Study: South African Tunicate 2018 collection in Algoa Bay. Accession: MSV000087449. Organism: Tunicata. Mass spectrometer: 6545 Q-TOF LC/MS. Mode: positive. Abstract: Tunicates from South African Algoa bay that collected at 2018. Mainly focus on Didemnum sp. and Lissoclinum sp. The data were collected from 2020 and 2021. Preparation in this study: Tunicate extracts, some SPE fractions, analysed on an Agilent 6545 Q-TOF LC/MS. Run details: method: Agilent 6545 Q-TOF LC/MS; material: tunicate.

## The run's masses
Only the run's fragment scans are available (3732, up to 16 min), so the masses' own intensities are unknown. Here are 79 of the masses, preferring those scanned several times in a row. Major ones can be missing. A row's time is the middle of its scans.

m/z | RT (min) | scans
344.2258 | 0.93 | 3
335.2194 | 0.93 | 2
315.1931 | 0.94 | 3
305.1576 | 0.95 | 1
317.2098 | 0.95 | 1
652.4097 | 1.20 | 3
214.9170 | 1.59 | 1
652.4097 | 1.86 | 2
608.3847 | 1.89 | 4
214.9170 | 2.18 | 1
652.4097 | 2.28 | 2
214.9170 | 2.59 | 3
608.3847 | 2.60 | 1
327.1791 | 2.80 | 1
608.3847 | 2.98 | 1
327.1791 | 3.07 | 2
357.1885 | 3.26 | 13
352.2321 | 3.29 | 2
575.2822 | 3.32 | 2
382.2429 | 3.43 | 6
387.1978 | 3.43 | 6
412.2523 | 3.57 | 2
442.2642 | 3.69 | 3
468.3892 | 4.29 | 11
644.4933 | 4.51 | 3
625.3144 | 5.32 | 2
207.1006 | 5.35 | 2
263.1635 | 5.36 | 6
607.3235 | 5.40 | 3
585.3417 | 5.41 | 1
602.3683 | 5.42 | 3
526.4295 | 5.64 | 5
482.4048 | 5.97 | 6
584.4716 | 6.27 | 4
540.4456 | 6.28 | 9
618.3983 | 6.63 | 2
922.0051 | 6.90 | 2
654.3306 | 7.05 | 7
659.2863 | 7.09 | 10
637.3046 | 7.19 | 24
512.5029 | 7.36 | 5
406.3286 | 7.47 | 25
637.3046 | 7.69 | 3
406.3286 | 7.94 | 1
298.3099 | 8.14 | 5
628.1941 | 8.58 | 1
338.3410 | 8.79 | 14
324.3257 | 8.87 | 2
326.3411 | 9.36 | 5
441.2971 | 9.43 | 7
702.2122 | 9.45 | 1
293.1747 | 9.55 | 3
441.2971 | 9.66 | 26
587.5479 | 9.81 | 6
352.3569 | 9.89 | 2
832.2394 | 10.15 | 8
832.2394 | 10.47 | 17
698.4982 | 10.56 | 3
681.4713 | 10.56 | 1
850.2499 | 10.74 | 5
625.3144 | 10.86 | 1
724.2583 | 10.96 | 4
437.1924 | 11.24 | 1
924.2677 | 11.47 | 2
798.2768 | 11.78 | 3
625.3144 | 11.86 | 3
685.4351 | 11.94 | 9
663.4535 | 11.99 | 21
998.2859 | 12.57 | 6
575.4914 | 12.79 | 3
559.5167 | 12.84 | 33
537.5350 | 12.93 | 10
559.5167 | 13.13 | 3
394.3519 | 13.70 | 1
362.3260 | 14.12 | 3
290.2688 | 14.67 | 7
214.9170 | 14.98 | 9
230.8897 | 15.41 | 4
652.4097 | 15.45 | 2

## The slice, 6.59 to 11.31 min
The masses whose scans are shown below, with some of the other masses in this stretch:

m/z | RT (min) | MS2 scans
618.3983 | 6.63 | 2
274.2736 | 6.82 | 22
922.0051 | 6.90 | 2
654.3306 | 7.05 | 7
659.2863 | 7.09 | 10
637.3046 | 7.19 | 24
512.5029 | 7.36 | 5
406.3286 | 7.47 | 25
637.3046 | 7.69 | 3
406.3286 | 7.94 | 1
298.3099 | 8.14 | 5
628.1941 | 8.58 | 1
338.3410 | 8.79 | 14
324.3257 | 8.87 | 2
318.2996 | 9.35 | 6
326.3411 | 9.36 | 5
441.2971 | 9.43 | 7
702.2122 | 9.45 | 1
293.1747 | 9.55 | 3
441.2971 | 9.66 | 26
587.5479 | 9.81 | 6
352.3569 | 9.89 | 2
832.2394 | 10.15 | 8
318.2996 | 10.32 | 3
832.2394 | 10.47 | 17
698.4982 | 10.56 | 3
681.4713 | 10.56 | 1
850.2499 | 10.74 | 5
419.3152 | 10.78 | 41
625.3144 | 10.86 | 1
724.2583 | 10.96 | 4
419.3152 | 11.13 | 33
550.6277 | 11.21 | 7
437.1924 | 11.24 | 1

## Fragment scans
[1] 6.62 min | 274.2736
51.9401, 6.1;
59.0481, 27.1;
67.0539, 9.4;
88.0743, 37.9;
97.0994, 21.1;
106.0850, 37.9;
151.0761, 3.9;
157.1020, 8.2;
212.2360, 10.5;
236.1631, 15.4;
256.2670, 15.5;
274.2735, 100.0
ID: C16H36NO2+; most likely C16H35NO2 as [M+H]+. No structure assigned.

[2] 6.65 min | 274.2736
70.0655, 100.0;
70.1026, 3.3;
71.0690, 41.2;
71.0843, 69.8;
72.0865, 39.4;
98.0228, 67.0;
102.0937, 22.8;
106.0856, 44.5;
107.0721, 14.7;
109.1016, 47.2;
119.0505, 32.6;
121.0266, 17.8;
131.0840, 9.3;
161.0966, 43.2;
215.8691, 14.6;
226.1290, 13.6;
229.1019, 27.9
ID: Best ion formula, uncertain: C16H36NO2+.

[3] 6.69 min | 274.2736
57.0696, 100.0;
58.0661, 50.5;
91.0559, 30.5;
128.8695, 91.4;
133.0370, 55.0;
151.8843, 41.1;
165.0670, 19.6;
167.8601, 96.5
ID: Ion formula C16H36NO2+; adduct and structure open. Much of the strong signal is not assigned to this ion.

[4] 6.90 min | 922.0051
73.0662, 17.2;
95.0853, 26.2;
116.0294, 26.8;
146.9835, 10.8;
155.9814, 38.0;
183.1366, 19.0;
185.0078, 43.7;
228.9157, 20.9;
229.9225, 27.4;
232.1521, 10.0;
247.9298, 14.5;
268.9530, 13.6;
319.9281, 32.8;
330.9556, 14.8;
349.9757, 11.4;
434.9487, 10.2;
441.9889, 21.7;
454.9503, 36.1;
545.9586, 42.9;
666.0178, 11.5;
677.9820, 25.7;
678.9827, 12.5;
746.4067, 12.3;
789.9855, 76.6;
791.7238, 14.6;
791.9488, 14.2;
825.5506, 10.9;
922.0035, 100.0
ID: Low-mass fragments fit 95.0853 C7H11+.

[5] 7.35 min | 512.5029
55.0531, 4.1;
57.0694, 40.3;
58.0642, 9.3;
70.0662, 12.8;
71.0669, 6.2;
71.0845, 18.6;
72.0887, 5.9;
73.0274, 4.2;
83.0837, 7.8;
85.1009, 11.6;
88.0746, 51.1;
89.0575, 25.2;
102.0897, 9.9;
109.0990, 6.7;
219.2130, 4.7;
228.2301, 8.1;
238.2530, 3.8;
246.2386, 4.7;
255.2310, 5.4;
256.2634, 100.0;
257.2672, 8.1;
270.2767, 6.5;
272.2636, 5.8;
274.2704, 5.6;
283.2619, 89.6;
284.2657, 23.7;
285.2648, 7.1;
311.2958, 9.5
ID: Ion formula C32H66NO3+; adduct and structure open. This scan alone may not settle the call. Estimated probability 0.90.
Fragment ions:
- 311.2958 C20H39O2+
- 283.2619 C18H35O2+
- 256.2634 C16H34NO+
- 255.2310 C16H31O2+
- 85.1009 C6H13+
- 73.0274 C3H5O2+
- 71.0845 C5H11+
- 57.0694 C4H9+

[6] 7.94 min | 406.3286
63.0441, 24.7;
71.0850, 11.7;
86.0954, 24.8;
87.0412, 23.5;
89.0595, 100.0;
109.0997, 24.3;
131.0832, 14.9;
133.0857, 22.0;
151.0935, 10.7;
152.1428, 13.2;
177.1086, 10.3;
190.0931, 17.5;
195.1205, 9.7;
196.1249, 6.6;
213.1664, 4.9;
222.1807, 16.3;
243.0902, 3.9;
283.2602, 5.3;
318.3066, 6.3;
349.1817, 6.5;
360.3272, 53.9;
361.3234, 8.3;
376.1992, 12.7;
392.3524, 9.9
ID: Low-mass fragments fit 152.1428 C10H18N+, 89.0595 C4H9O2+, 71.0850 C5H11+, 63.0441 C2H7O2+. Commonly read as 89.0595 (polyethylene glycol unit), though other structures fit.

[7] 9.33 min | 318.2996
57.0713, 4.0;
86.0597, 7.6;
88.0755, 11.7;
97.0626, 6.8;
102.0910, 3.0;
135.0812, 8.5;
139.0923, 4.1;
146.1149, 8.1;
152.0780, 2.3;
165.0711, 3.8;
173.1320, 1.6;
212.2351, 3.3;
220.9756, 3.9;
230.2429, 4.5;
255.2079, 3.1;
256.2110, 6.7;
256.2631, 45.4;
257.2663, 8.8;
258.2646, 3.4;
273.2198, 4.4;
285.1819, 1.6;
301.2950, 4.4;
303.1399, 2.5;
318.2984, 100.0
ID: Best ion formula, uncertain: C18H40NO3+. Estimated probability 0.64.
Fragment ions:
- 318.2984 C18H40NO3+ precursor
- 256.2631 C16H34NO+
- 102.0910 C5H12NO+
- 88.0755 C4H10NO+
- 86.0597 C4H8NO+

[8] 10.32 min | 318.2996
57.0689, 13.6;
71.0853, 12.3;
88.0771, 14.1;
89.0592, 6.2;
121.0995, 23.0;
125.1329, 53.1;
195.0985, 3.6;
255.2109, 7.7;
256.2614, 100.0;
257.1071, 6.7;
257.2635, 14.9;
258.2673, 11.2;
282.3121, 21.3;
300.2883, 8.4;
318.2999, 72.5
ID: Best ion formula, uncertain: C18H40NO3+.

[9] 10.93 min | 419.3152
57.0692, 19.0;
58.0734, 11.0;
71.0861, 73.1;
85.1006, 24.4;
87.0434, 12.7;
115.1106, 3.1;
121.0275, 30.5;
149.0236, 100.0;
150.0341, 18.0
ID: Level 2: Diisononyl phthalate | C26H42O4 | [M+H]+ | CC(C)CCCCCCOC(=O)c1ccccc1C(=O)OCCCCCCC(C)C Alternative with the same formula: Maxacalcitol (C=C1C(=CC=C2CCCC3(C)C2CCC3C(C)OCCC(C)(C)O)CC(O)CC1O). Class: Benzenoids / Benzene and substituted derivatives.
Fragment ions:
- 149.0236 C8H5O3+
- 121.0275 C7H5O2+
- 85.1006 C6H13+
- 71.0861 C5H11+
- 57.0692 C4H9+

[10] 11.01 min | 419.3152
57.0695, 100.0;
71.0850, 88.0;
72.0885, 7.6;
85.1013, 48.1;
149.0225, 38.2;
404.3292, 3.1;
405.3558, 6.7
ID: Neutral formula C26H42O4 ([M+H]+); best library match Diisononyl phthalate, SMILES CC(C)CCCCCCOC(=O)c1ccccc1C(=O)OCCCCCCC(C)C. A positional isomer or stereoisomer could give the same spectrum.
Fragment ions:
- 149.0225 C8H5O3+
- 85.1013 C6H13+
- 71.0850 C5H11+
- 57.0695 C4H9+

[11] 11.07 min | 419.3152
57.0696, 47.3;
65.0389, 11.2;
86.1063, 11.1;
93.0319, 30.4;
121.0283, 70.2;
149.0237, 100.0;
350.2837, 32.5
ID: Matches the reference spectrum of Diisononyl phthalate. Formula C26H42O4, ion [M+H]+, structure CC(C)CCCCCCOC(=O)c1ccccc1C(=O)OCCCCCCC(C)C. Regioisomers cannot be ruled out by MS2. Belongs to Benzene and substituted derivatives.
Fragment ions:
- 149.0237 C8H5O3+
- 121.0283 C7H5O2+
- 65.0389 C5H5+
- 57.0696 C4H9+

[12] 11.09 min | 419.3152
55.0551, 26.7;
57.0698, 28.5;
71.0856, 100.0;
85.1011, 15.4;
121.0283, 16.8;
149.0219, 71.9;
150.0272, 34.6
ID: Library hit: Diisononyl phthalate; C26H42O4; [M+H]+; CC(C)CCCCCCOC(=O)c1ccccc1C(=O)OCCCCCCC(C)C. A positional isomer or stereoisomer could give the same spectrum. Belongs to Benzene and substituted derivatives.
Fragment ions:
- 121.0283 C7H5O2+
- 85.1011 C6H13+
- 71.0856 C5H11+
- 57.0698 C4H9+

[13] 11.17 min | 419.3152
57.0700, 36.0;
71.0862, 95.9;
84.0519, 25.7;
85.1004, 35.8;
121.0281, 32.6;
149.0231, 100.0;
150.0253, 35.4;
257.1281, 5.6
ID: Diisononyl phthalate, C26H42O4, [M+H]+, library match (level 2). SMILES CC(C)CCCCCCOC(=O)c1ccccc1C(=O)OCCCCCCC(C)C No standard was run, so an isomer is possible. Class: Benzenoids > Benzene and substituted derivatives.
Fragment ions:
- 149.0231 C8H5O3+
- 121.0281 C7H5O2+
- 85.1004 C6H13+
- 71.0862 C5H11+
- 57.0700 C4H9+

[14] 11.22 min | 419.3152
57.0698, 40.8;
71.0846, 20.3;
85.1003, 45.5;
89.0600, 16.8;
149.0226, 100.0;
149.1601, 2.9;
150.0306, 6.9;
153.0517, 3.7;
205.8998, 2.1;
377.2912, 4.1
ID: The ion is best explained as C26H43O4+.
Fragment ions:
- 149.0226 C8H5O3+
- 85.1003 C6H13+
- 71.0846 C5H11+
- 57.0698 C4H9+

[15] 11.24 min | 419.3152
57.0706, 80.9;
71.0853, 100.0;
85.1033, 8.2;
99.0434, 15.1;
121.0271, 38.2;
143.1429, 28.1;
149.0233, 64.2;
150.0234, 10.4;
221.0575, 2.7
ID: Neutral formula C26H42O4 ([M+H]+); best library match Diisononyl phthalate, SMILES CC(C)CCCCCCOC(=O)c1ccccc1C(=O)OCCCCCCC(C)C. A positional isomer or stereoisomer could give the same spectrum. Belongs to Benzenoids > Benzene and substituted derivatives.
Fragment ions:
- 149.0233 C8H5O3+
- 71.0853 C5H11+
- 57.0706 C4H9+

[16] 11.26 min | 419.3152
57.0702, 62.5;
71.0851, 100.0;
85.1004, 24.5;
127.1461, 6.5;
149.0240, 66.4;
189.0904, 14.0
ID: Best formula C26H42O4 as [M+H]+; not identified further.
Fragment ions:
- 189.0904 C12H13O2+
- 149.0240 C8H5O3+
- 85.1004 C6H13+
- 71.0851 C5H11+
- 57.0702 C4H9+

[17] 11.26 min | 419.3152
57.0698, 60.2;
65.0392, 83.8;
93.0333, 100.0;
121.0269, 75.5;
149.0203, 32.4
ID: C26H43O4+; most likely C26H42O4 as [M+H]+. No structure assigned. Estimated probability 1.00. Likely class: Benzene and substituted derivatives.
Fragment ions:
- 93.0333 C6H5O+
- 65.0392 C5H5+
- 57.0698 C4H9+

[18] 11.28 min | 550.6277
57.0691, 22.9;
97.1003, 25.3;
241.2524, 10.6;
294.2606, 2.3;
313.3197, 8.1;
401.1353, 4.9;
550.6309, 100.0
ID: Ion formula C38H80N+; adduct and structure open. Estimated probability 0.97.
Fragment ions:
- 550.6309 C38H80N+ precursor
- 97.1003 C7H13+
- 57.0691 C4H9+

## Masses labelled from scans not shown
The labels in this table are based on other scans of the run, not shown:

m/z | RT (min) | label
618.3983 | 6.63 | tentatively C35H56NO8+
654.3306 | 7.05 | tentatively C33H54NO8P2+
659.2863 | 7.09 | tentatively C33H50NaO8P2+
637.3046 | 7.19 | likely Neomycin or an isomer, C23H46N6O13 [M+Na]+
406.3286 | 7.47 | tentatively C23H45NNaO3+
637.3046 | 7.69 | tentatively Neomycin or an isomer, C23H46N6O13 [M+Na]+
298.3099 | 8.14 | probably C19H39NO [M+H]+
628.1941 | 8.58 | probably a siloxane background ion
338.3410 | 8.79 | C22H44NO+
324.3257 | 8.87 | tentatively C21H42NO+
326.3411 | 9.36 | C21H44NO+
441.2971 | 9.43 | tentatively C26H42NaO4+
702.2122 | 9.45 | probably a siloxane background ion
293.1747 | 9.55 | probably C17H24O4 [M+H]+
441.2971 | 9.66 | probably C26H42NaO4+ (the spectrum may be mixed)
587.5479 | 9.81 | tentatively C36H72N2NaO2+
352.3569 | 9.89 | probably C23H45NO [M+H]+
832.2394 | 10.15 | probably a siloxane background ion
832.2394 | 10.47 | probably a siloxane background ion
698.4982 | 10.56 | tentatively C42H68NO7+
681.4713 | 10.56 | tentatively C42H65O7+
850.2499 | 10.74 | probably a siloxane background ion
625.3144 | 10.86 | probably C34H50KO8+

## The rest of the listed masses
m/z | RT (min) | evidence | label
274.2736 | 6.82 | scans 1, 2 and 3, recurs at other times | probably C16H35NO2 [M+H]+ (perhaps background, or a peak's tail)
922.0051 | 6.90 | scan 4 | unknown
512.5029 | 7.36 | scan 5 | probably C32H66NO3+
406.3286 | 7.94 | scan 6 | unknown
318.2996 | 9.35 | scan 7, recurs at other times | tentatively C18H40NO3+ (perhaps background, or a peak's tail)
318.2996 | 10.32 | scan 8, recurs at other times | tentatively C18H40NO3+ (perhaps background, or a peak's tail)
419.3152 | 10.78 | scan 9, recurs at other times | putatively Diisononyl phthalate or an isomer, C26H42O4 [M+H]+, usually a lab contaminant (perhaps background, or a peak's tail)
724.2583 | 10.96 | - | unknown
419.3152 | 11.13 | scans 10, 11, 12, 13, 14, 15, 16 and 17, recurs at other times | putatively Diisononyl phthalate or an isomer, C26H42O4 [M+H]+, usually a lab contaminant (perhaps background, or a peak's tail)
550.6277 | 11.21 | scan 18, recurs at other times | C38H80N+ (perhaps background, or a peak's tail)
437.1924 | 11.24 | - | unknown